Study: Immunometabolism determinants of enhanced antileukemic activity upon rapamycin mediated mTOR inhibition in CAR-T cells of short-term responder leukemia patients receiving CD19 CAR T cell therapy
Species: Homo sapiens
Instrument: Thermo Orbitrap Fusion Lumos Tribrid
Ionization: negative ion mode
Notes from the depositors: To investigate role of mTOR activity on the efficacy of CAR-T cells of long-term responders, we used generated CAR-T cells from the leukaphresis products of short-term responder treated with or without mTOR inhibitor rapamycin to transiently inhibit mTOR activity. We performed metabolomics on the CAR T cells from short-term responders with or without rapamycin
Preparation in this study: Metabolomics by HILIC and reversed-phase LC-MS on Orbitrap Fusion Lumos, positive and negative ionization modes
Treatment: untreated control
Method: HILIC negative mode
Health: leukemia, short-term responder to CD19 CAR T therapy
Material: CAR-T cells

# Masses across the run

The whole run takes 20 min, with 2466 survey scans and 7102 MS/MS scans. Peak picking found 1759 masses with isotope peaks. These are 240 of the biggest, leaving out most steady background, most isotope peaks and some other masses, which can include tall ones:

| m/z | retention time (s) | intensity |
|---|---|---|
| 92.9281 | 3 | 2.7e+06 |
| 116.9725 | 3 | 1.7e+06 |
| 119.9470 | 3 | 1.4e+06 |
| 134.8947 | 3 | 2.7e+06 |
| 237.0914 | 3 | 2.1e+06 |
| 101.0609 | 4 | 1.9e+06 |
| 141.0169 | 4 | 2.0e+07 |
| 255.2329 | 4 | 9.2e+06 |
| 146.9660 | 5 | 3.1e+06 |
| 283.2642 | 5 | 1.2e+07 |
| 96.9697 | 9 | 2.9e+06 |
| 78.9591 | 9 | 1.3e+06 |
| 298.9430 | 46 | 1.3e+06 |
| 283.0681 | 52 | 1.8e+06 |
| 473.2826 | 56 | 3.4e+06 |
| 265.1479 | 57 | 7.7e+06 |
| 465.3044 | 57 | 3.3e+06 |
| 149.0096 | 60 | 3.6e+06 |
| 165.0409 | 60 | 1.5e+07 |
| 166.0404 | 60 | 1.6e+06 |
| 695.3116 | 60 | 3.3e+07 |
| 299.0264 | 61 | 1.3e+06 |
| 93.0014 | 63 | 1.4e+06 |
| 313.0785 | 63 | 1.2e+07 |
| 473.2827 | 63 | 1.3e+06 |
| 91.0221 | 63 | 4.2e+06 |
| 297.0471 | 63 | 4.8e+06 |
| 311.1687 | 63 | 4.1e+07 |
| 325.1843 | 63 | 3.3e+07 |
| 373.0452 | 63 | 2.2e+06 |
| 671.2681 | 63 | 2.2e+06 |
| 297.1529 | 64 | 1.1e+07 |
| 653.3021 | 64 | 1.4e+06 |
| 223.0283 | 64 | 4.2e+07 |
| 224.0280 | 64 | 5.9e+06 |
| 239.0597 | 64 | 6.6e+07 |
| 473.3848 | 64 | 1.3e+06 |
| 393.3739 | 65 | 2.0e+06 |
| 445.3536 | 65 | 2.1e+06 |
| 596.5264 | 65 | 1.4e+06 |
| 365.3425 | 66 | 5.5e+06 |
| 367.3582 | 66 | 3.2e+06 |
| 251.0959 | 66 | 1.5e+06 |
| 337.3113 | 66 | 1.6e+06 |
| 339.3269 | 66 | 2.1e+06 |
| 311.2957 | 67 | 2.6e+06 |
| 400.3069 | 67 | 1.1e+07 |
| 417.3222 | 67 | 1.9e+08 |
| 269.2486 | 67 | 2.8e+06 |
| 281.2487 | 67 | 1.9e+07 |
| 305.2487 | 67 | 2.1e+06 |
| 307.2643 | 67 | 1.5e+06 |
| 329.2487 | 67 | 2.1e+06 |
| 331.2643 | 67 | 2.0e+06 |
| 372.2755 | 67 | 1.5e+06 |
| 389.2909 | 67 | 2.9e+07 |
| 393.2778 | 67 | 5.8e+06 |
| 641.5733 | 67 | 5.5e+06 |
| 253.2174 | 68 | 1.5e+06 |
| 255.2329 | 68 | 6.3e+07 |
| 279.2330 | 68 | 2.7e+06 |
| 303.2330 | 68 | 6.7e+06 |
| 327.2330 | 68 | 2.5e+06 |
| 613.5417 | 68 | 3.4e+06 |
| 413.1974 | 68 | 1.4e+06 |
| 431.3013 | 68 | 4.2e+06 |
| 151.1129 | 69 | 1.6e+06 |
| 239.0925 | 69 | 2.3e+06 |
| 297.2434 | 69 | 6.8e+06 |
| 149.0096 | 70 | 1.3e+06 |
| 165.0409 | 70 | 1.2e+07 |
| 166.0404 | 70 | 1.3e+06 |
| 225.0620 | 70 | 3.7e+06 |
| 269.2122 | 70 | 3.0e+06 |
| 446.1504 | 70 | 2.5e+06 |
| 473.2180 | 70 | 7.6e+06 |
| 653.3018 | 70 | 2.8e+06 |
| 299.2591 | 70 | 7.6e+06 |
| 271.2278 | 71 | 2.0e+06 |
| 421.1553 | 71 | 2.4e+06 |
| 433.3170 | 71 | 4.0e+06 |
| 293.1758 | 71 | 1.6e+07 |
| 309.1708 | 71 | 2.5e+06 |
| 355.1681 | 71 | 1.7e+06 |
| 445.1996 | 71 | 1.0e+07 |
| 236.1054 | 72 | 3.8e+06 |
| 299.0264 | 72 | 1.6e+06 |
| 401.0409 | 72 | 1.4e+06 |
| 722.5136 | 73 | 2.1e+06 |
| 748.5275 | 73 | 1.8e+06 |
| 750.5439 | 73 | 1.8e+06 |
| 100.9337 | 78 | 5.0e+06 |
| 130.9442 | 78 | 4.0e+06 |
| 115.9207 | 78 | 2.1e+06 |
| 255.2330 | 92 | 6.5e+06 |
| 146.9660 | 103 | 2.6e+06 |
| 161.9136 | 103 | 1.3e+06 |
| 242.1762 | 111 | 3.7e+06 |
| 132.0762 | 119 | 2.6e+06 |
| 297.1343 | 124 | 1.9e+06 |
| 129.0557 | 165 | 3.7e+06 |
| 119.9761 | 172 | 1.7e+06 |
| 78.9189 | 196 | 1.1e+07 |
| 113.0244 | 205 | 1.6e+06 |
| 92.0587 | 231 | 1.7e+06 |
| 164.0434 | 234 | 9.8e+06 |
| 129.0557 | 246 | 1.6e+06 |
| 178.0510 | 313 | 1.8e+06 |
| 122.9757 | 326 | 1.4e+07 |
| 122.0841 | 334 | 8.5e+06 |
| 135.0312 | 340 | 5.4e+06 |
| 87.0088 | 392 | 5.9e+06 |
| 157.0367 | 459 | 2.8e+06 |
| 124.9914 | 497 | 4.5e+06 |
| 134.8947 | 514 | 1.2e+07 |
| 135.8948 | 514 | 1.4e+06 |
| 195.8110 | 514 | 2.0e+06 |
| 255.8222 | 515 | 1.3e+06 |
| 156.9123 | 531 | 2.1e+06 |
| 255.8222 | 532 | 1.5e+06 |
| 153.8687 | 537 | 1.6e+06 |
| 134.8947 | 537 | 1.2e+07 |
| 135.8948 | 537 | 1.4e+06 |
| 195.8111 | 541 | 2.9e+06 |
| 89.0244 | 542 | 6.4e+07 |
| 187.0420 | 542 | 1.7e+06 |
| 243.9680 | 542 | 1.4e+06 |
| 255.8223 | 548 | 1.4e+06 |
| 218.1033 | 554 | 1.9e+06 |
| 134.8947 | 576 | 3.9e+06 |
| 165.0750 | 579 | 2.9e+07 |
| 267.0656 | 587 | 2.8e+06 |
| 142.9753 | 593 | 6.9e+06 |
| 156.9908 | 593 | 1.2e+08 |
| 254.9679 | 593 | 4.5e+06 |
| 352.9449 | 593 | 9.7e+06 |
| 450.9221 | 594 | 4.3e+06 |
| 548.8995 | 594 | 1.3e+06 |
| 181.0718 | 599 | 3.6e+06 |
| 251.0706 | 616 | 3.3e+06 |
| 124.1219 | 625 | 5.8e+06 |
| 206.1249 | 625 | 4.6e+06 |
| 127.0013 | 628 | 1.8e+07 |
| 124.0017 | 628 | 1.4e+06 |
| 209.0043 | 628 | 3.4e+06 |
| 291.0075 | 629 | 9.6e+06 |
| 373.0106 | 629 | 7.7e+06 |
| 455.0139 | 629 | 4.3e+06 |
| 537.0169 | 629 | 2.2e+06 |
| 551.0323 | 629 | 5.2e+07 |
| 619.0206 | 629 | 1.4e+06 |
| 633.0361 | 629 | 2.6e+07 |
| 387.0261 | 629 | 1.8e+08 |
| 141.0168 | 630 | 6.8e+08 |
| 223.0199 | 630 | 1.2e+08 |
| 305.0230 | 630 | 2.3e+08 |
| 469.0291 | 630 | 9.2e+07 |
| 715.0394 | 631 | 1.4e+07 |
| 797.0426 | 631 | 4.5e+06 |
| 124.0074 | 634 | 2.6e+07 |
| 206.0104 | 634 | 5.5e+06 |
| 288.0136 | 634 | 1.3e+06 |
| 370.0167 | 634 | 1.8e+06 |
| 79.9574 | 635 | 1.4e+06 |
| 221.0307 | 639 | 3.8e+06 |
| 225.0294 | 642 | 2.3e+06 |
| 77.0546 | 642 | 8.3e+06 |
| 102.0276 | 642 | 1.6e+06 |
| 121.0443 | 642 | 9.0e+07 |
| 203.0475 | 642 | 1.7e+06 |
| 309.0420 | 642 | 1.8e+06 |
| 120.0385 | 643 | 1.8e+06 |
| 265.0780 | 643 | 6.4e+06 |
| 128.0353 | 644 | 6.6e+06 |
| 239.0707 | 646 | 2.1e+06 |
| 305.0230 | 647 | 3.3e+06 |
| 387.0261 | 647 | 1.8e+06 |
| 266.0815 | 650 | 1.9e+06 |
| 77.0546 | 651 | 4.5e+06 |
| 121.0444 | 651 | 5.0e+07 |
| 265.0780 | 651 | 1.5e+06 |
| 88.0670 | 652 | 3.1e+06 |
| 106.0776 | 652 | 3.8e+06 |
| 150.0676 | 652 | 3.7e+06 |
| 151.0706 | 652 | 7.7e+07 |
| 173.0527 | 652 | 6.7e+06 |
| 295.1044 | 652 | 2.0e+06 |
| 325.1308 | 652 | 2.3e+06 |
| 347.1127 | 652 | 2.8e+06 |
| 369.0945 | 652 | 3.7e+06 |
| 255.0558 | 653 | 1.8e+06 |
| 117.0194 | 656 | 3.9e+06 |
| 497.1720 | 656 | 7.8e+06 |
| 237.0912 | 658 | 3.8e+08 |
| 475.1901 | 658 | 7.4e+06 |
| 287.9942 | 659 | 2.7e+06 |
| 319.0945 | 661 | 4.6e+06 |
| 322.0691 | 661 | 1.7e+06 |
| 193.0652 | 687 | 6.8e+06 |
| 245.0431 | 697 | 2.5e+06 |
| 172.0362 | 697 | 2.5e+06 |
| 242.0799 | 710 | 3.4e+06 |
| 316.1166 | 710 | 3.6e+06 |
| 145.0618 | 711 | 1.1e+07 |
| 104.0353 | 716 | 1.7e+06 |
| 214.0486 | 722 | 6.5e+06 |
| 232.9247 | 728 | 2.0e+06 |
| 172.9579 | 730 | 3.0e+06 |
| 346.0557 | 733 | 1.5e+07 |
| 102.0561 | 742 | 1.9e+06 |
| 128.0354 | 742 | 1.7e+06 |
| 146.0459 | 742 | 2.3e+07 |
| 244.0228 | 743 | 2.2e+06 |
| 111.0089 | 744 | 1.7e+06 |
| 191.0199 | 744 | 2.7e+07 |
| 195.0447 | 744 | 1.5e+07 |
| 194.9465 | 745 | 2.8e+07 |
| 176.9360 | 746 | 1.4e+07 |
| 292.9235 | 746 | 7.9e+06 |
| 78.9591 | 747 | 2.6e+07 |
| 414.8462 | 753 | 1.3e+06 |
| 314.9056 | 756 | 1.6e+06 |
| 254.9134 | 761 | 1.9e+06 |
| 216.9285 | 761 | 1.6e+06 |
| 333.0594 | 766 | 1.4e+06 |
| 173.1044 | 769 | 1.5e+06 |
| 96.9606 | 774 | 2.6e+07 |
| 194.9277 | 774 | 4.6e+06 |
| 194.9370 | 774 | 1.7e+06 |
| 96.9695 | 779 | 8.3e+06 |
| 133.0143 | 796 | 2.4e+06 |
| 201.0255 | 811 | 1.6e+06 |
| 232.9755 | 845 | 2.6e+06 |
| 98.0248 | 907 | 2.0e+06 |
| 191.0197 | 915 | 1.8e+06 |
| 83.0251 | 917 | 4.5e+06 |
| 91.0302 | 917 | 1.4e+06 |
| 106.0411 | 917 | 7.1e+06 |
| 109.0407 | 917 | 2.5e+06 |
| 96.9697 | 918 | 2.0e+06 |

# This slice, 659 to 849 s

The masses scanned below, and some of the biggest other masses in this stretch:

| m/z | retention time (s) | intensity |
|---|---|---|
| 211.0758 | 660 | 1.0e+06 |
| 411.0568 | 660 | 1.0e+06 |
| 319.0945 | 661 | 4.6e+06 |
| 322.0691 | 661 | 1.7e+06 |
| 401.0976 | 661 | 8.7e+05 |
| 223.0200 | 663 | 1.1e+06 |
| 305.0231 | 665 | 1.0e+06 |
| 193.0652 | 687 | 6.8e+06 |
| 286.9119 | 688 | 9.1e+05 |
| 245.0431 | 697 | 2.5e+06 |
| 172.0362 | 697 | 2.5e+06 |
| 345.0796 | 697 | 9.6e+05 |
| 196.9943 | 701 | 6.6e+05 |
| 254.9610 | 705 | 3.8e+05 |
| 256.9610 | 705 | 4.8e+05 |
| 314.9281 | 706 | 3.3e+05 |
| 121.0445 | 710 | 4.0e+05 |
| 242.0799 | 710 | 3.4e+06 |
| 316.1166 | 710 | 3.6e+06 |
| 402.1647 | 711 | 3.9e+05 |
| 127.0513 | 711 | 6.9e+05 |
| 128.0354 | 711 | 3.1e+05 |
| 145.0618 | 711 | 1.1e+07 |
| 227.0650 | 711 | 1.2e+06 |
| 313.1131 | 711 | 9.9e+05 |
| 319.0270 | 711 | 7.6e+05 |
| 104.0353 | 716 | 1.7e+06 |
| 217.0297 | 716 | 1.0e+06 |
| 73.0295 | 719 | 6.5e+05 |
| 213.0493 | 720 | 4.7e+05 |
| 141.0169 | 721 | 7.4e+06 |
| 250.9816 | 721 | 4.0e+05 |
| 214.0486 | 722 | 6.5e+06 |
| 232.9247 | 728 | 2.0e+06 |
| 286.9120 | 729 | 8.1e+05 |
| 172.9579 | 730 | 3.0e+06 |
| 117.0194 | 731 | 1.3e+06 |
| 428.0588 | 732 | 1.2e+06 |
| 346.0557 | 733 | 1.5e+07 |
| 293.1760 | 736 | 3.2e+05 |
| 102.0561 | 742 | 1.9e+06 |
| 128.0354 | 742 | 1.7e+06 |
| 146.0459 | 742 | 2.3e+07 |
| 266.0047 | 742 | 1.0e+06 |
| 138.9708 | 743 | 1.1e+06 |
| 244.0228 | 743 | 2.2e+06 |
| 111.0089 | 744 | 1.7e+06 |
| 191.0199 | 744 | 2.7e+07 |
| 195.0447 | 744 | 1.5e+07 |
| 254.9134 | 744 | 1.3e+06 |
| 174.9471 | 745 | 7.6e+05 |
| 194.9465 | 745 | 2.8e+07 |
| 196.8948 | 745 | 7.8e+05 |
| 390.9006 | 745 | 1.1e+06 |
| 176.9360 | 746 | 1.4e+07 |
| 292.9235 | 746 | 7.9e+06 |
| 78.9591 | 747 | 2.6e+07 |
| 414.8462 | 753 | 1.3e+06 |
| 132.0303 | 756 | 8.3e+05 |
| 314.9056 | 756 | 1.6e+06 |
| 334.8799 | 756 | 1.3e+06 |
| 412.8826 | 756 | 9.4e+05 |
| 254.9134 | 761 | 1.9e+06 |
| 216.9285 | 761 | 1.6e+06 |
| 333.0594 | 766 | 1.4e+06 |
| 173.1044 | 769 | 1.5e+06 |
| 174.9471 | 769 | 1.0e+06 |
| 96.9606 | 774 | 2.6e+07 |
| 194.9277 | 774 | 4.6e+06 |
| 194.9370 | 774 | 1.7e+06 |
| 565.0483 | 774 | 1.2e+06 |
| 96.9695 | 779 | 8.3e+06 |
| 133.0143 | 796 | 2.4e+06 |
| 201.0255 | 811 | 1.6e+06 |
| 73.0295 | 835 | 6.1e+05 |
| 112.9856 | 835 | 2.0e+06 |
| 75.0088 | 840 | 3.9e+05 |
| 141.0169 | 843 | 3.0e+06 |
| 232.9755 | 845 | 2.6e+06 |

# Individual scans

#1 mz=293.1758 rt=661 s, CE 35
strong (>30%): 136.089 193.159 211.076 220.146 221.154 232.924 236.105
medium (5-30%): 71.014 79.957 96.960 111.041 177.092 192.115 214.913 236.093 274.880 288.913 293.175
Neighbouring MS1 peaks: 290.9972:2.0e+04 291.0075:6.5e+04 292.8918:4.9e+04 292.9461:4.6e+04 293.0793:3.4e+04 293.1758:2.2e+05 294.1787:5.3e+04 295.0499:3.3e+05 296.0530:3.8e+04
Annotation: Candidate ion formulas, none certain: C17H25O4-, score 0.84. Under C17H25O4-: assigned ions: 221.154 C14H21O2-, 193.159 C13H21O-, 177.092 C11H13O2-, 71.014 C3H3O2-. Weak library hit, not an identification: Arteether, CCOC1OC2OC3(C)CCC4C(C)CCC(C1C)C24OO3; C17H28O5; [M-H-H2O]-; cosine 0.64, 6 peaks.

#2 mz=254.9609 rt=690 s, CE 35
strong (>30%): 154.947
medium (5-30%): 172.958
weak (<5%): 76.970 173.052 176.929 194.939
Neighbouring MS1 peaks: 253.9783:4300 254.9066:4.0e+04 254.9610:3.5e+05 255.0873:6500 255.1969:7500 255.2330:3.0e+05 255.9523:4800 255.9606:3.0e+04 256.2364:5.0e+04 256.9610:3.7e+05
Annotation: Reads as inorganic or metal-containing ion. Confidence 0.80. The spectrum may be mixed.

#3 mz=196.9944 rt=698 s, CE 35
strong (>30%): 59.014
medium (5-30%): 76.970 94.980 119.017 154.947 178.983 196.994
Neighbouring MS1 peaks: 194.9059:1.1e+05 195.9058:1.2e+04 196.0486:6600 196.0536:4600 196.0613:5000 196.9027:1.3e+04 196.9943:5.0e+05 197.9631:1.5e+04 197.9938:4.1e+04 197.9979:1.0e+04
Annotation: Neutral losses: H2O to 178.983, C3H6 to 154.947. Candidate ion formulas, none certain: C5H9O4S2-, score 0.74. The first would be C5H10O4S2 as [M-H]-. Under C5H9O4S2-: fragment formulas: 178.983 C5H7O3S2-, 154.947 C2H3O4S2-, 119.017 C4H7O2S-, 94.980 CH3O3S-, 76.970 CHO2S-, 59.014 C2H3O2-.

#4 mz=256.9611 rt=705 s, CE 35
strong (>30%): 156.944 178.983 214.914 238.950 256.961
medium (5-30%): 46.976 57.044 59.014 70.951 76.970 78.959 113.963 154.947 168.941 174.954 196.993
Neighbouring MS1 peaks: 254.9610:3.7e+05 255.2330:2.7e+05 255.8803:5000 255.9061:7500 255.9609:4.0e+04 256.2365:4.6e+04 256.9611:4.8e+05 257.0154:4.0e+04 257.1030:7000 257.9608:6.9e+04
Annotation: Reads as inorganic or metal-containing ion. Confidence 0.80.

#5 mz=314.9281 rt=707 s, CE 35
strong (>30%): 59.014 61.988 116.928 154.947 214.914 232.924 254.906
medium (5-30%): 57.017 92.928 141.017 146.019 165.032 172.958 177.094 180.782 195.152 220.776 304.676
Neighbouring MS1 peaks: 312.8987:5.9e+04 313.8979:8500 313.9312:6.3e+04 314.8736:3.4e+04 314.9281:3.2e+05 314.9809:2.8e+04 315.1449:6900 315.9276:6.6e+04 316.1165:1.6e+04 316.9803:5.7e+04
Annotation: Reads as inorganic or metal-containing ion. Confidence 0.80.

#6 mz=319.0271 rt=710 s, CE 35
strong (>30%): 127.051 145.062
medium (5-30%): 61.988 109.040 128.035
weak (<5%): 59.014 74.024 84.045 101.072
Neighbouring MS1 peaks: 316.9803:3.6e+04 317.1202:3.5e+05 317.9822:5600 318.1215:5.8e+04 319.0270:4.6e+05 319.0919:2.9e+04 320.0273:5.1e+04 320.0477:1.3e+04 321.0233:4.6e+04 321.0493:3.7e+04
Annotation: Candidate ion formulas, none certain: C9H12N4O5PS-, score 0.60. The first would be C9H13N4O5PS as [M-H]-. Under C9H12N4O5PS-: fragment formulas: 127.051 C5H7N2O2-, 109.040 C5H5N2O-, 59.014 C2H3O2-.

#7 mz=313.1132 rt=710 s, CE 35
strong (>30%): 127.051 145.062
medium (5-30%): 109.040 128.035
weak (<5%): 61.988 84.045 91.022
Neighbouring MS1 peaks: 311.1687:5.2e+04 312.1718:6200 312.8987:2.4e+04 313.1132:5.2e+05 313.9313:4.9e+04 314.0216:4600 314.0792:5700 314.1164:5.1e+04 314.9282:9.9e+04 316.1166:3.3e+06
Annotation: Ion formula probably C12H17N4O6-. Confidence 0.54.
Peak assignments:
- 145.062 C5H9N2O3-
- 128.035 C5H6NO3-
- 127.051 C5H7N2O2-
- 109.040 C5H5N2O-

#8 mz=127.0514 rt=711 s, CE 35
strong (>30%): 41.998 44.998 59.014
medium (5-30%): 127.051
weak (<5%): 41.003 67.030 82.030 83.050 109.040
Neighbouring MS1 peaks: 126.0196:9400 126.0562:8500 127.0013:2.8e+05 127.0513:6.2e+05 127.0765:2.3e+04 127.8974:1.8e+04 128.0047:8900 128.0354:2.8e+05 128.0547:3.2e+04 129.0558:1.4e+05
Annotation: Comes out with scan 7, whose fragments include this mass, so it may be a piece formed before the scan. Without that clue: Ion formula C5H7N2O2-; adduct and structure open. Confidence 0.99.
Peak assignments:
- 127.051 C5H7N2O2- precursor
- 109.040 C5H5N2O-
- 82.030 C4H4NO-
- 59.014 C2H3O2-
- 44.998 CHO2-
- 41.998 CNO-

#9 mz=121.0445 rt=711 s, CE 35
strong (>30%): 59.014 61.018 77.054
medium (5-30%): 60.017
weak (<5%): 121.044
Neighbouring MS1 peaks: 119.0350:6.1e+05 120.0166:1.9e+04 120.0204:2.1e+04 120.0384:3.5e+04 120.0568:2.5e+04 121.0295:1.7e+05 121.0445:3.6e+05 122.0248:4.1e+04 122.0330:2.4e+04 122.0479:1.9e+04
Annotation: Neutral losses: CO2 to 77.054.

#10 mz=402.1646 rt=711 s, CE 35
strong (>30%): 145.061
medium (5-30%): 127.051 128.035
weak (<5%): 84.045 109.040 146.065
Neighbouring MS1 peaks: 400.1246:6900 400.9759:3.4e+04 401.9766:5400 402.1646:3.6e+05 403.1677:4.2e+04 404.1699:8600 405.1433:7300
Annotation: Low-mass fragments fit 145.061 C5H9N2O3-, 128.035 C5H6NO3-, 127.051 C5H7N2O2-.

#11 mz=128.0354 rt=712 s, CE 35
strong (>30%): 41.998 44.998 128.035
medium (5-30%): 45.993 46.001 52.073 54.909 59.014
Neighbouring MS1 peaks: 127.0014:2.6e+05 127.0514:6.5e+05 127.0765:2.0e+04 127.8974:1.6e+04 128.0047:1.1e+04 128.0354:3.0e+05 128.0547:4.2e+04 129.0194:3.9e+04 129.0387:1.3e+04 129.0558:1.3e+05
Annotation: Ion formula C5H6NO3-; adduct and structure open. Confidence 0.99.
Peak assignments:
- 128.035 C5H6NO3- precursor
- 59.014 C2H3O2-
- 44.998 CHO2-
- 41.998 CNO-

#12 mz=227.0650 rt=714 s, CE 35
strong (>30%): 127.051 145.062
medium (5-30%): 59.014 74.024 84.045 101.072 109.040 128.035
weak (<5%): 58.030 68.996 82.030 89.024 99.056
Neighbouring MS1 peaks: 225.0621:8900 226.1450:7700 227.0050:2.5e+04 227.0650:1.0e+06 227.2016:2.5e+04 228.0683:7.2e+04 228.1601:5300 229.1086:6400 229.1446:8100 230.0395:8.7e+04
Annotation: Low-mass fragments fit 145.062 C5H9N2O3-, 128.035 C5H6NO3-, 127.051 C5H7N2O2-, 101.072 C4H9N2O-, 84.045 C4H6NO-, 74.024 C2H4NO2-, 59.014 C2H3O2-.

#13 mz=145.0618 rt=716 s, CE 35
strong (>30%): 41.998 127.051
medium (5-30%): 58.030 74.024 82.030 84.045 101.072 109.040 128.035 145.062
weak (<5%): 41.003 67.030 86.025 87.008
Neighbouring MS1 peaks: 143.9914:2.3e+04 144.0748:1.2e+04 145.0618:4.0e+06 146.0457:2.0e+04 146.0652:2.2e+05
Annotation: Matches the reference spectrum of Glutamine. Formula C5H10N2O3, ion [M-H]-, structure N=C(O)CCC(N)C(=O)O. Class: Organic acids and derivatives / Carboxylic acids and derivatives.
Peak assignments:
- 145.062 C5H9N2O3- precursor
- 128.035 C5H6NO3-
- 127.051 C5H7N2O2-
- 109.040 C5H5N2O-
- 101.072 C4H9N2O-
- 86.025 C3H4NO2-
- 84.045 C4H6NO-
- 82.030 C4H4NO-
- 74.024 C2H4NO2- glycinate
- 67.030 C3H3N2-
- 58.030 C2H4NO-
- 41.998 CNO-

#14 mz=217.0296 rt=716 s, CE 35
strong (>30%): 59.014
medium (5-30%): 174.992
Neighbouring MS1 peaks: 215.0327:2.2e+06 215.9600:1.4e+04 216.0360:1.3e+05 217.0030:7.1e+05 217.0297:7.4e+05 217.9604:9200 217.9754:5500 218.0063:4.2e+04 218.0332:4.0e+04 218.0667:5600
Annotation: C5H12O7P-; most likely C5H13O7P as [M-H]-. No structure assigned. The selected precursor is its M+2 isotope peak. Confidence 0.81. The spectrum may be mixed.

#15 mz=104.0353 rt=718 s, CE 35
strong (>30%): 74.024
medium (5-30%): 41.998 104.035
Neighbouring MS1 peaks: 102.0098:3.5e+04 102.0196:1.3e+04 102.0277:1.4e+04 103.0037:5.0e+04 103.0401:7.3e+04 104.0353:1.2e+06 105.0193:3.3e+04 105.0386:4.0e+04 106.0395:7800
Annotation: Tentatively SERINE, NC(CO)C(=O)O (C3H7NO3, [M-H]-). Confidence 0.52. Likely class: Carboxylic acids and derivatives.
Peak assignments:
- 104.035 C3H6NO3- precursor
- 74.024 C2H4NO2-
- 41.998 CNO-
Structure candidates for C3H7NO3 [M-H]-, most likely first:
- SERINE, NC(CO)C(=O)O: 0.52
- other: 0.48

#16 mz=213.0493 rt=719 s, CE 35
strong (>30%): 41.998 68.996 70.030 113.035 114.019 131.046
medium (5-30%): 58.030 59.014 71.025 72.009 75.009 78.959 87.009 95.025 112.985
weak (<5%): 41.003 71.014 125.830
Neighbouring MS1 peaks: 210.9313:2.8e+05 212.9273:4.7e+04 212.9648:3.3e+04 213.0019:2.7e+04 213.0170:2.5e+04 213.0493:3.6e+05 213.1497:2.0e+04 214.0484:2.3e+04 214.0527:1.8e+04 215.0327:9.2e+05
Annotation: Tentatively Glutamine, NC(=O)CCC(N)C(=O)O (C5H10N2O3, [M-H+HCOONa]-). Confidence 0.60. Likely class: Carboxylic acids and derivatives. This ion alone may not settle the call.
Peak assignments:
- 131.046 C4H7N2O3-
- 114.019 C4H4NO3-
- 113.035 C4H5N2O2-
- 112.985 C2H2NaO4-
- 95.025 C4H3N2O-
- 87.009 C3H3O3-
- 75.009 C2H3O3-
- 72.009 C2H2NO2-
- 71.025 C2H3N2O-
- 70.030 C3H4NO-
- 68.996 CH2NaO2-
- 59.014 C2H3O2-
- 58.030 C2H4NO-
- 41.998 CNO-

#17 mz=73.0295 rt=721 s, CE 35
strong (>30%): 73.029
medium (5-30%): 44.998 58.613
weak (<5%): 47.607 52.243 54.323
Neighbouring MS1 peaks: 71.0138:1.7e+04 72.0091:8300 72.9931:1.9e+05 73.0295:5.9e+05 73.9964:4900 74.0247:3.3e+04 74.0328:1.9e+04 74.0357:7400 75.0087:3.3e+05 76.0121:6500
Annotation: Ion formula C3H5O2-; adduct and structure open. A better scan would help confirm this.

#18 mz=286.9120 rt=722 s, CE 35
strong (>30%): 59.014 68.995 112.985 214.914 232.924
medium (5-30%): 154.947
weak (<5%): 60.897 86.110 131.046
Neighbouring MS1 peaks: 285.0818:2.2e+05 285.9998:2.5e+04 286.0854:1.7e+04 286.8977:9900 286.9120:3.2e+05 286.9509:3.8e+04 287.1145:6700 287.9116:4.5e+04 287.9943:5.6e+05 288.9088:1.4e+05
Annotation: Reads as inorganic or metal-containing ion. Confidence 0.80.

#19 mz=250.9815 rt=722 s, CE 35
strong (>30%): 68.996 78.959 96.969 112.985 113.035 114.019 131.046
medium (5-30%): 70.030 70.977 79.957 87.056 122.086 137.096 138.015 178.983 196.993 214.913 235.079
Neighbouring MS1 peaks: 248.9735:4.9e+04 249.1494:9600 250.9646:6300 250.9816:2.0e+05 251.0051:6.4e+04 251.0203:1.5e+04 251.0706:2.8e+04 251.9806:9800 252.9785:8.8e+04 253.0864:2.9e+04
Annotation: Not annotated.

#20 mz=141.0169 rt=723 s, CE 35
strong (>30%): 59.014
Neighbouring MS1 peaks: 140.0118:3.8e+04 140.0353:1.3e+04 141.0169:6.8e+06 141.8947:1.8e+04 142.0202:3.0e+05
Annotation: Reads as salt cluster ion (C4H6O4Na-). A better scan would help confirm this. Confidence 0.95.

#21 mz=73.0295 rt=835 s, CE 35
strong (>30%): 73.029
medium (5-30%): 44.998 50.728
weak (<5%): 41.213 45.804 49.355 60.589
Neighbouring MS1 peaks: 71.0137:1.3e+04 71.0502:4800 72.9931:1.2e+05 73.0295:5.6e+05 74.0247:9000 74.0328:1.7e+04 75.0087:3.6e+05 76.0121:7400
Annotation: Ion formula C3H5O2-; adduct and structure open. A better scan would help confirm this.

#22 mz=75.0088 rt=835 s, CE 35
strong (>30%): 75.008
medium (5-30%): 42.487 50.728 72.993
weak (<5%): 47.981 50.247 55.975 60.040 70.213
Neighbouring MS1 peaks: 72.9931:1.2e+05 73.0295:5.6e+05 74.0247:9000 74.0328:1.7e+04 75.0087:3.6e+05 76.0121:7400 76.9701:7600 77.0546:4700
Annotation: C2H3O3-; most likely C2H4O3 as [M-H]-. No structure assigned.

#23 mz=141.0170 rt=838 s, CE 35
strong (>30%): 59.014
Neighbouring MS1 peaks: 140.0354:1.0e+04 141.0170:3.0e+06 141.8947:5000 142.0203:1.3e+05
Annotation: Reads as salt cluster ion (C4H6O4Na-). A better scan would help confirm this. Confidence 0.95.

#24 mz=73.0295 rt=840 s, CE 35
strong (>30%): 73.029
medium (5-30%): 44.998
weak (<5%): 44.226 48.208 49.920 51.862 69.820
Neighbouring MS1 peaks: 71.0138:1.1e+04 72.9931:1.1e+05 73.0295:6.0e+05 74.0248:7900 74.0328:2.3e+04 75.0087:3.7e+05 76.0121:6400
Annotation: Ion formula C3H5O2-; adduct and structure open. A better scan would help confirm this.

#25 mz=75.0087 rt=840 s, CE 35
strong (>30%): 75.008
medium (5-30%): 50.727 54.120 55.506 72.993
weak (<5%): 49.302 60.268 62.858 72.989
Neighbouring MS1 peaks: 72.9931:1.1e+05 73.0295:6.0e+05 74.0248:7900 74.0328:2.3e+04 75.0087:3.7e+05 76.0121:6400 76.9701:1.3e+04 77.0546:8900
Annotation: Ion formula C2H3O3-; adduct and structure open. A better scan would help confirm this.

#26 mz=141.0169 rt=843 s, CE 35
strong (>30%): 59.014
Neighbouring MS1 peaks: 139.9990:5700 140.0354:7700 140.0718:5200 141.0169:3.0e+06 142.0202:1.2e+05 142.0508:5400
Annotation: Reads as salt cluster ion (C4H6O4Na-). Confidence 0.97.

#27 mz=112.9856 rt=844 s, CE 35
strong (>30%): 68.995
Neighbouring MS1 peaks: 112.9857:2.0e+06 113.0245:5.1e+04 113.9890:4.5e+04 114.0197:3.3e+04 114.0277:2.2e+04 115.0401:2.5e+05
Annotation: [M-H]- of C2HF3O2, probably Trifluoroacetic acid, O=C(O)C(F)(F)F. Confidence 0.78. Likely class: Carboxylic acids and derivatives. A better scan would help confirm this.
Peak assignments:
- 68.995 CF3-
Structure candidates for C2HF3O2 [M-H]-, most likely first:
- Trifluoroacetic acid, O=C(O)C(F)(F)F: 0.78
- other: 0.22

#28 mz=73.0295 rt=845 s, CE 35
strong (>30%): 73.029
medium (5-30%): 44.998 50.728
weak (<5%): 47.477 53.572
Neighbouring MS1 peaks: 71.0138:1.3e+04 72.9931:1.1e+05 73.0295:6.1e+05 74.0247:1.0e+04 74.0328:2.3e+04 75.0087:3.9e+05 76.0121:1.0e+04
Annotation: Ion formula C3H5O2-; adduct and structure open. A better scan would help confirm this.

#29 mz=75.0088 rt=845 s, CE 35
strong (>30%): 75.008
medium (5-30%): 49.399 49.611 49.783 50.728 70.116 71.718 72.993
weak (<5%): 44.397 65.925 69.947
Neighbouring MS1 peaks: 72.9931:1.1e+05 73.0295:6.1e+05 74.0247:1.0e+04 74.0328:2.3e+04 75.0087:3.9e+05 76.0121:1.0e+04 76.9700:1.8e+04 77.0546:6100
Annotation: C2H3O3-; most likely C2H4O3 as [M-H]-. No structure assigned.

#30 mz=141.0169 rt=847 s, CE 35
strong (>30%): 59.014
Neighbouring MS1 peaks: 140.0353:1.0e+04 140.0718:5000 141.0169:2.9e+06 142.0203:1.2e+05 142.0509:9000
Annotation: Reads as salt cluster ion (C4H6O4Na-). Confidence 0.97.

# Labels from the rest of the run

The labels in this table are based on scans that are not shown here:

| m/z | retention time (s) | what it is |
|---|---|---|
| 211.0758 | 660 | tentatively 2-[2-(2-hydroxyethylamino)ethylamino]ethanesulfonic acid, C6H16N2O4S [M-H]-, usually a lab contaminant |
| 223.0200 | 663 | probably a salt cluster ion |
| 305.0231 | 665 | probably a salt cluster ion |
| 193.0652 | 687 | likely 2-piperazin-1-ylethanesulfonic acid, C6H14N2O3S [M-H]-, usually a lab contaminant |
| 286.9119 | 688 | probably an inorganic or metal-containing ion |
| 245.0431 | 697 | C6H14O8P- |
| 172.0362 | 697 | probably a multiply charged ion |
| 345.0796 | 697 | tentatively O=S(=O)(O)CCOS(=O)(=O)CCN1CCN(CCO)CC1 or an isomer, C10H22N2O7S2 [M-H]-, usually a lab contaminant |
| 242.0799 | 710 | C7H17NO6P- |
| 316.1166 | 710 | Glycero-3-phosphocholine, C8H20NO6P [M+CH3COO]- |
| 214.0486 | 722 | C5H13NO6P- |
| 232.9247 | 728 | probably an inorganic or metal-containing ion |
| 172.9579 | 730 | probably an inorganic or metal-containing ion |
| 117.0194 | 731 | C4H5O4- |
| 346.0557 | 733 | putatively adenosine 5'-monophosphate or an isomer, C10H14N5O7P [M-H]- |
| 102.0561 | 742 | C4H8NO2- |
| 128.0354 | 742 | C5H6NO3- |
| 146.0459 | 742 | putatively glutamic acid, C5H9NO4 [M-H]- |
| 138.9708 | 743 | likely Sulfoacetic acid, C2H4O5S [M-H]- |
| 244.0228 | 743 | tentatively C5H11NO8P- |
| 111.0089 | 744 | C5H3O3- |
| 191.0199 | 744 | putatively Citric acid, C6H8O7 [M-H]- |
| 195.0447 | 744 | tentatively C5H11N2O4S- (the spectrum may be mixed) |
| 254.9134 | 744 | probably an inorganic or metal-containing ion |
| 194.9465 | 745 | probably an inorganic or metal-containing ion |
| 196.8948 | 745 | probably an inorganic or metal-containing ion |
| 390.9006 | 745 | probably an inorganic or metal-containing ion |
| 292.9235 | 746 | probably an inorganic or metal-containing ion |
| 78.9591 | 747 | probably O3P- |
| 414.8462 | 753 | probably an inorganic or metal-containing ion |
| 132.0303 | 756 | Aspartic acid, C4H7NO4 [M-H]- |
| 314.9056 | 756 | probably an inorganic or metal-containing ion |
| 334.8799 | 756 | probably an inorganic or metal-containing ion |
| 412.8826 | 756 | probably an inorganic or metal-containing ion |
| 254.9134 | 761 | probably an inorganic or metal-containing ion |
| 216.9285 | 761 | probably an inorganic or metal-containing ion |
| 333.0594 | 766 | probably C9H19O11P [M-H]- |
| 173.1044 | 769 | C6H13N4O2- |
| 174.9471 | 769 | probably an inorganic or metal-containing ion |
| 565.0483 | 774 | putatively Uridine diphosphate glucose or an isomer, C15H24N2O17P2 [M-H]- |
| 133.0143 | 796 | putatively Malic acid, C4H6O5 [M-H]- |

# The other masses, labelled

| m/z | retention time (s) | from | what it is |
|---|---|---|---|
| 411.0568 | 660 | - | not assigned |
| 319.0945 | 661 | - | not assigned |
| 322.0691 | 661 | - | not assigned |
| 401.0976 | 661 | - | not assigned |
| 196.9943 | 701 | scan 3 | not assigned |
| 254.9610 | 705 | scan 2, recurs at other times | probably an inorganic or metal-containing ion (perhaps background, or a peak's tail) |
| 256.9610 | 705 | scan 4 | probably an inorganic or metal-containing ion |
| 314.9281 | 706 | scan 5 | probably an inorganic or metal-containing ion |
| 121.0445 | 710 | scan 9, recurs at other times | not assigned (perhaps background, or a peak's tail) |
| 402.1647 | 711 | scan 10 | not assigned |
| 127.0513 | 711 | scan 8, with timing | C5H7N2O2-, probably an in-source fragment of the molecule that gives 145.0618 (putatively Glutamine) |
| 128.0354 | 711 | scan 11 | C5H6NO3- |
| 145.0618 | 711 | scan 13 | putatively Glutamine, C5H10N2O3 [M-H]- |
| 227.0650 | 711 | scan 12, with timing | probably [M-H+CH3COONa]- of the molecule that gives 145.0618 (putatively Glutamine) |
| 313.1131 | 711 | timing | probably [2M+Na-2H]- of the molecule that gives 145.0618 (putatively Glutamine) |
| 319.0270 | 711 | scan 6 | not assigned |
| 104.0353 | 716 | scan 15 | tentatively SERINE, C3H7NO3 [M-H]- |
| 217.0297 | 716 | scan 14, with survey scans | probably an isotope peak of 215.0327 |
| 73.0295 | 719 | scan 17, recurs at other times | probably C3H5O2- (perhaps background, or a peak's tail) |
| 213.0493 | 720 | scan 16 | tentatively Glutamine, C5H10N2O3 [M-H+HCOONa]- |
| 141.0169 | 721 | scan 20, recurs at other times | probably a salt cluster ion (perhaps background, or a peak's tail) |
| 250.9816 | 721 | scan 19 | not assigned |
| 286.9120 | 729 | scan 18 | probably an inorganic or metal-containing ion |
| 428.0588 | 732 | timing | probably [M-H+CH3COONa]- of the molecule that gives 346.0557 (putatively adenosine 5'-monophosphate or an isomer) |
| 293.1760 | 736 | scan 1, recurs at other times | not assigned (perhaps background, or a peak's tail) |
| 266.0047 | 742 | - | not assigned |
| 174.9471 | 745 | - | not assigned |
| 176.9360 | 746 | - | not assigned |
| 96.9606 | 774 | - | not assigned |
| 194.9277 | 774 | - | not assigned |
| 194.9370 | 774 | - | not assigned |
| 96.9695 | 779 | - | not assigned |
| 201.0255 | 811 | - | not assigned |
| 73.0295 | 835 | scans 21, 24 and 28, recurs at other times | probably C3H5O2- (perhaps background, or a peak's tail) |
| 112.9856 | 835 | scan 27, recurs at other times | likely Trifluoroacetic acid, C2HF3O2 [M-H]-, usually a lab contaminant (perhaps background, or a peak's tail) |
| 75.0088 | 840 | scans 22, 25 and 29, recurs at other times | probably C2H4O3 [M-H]- (perhaps background, or a peak's tail) |
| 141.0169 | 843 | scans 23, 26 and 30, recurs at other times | probably a salt cluster ion (perhaps background, or a peak's tail) |
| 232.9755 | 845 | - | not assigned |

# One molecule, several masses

- At 711 s, 4 masses probably come from one molecule, putatively Glutamine (C5H10N2O3): 145.0618 [M-H]-, 227.0650 [M-H+CH3COONa]-, 313.1131 [2M+Na-2H]- and 127.0513 fragment.
- At 733 s, 2 masses probably come from one molecule, putatively adenosine 5'-monophosphate or an isomer (C10H14N5O7P): 346.0557 [M-H]- and 428.0588 [M-H+CH3COONa]-.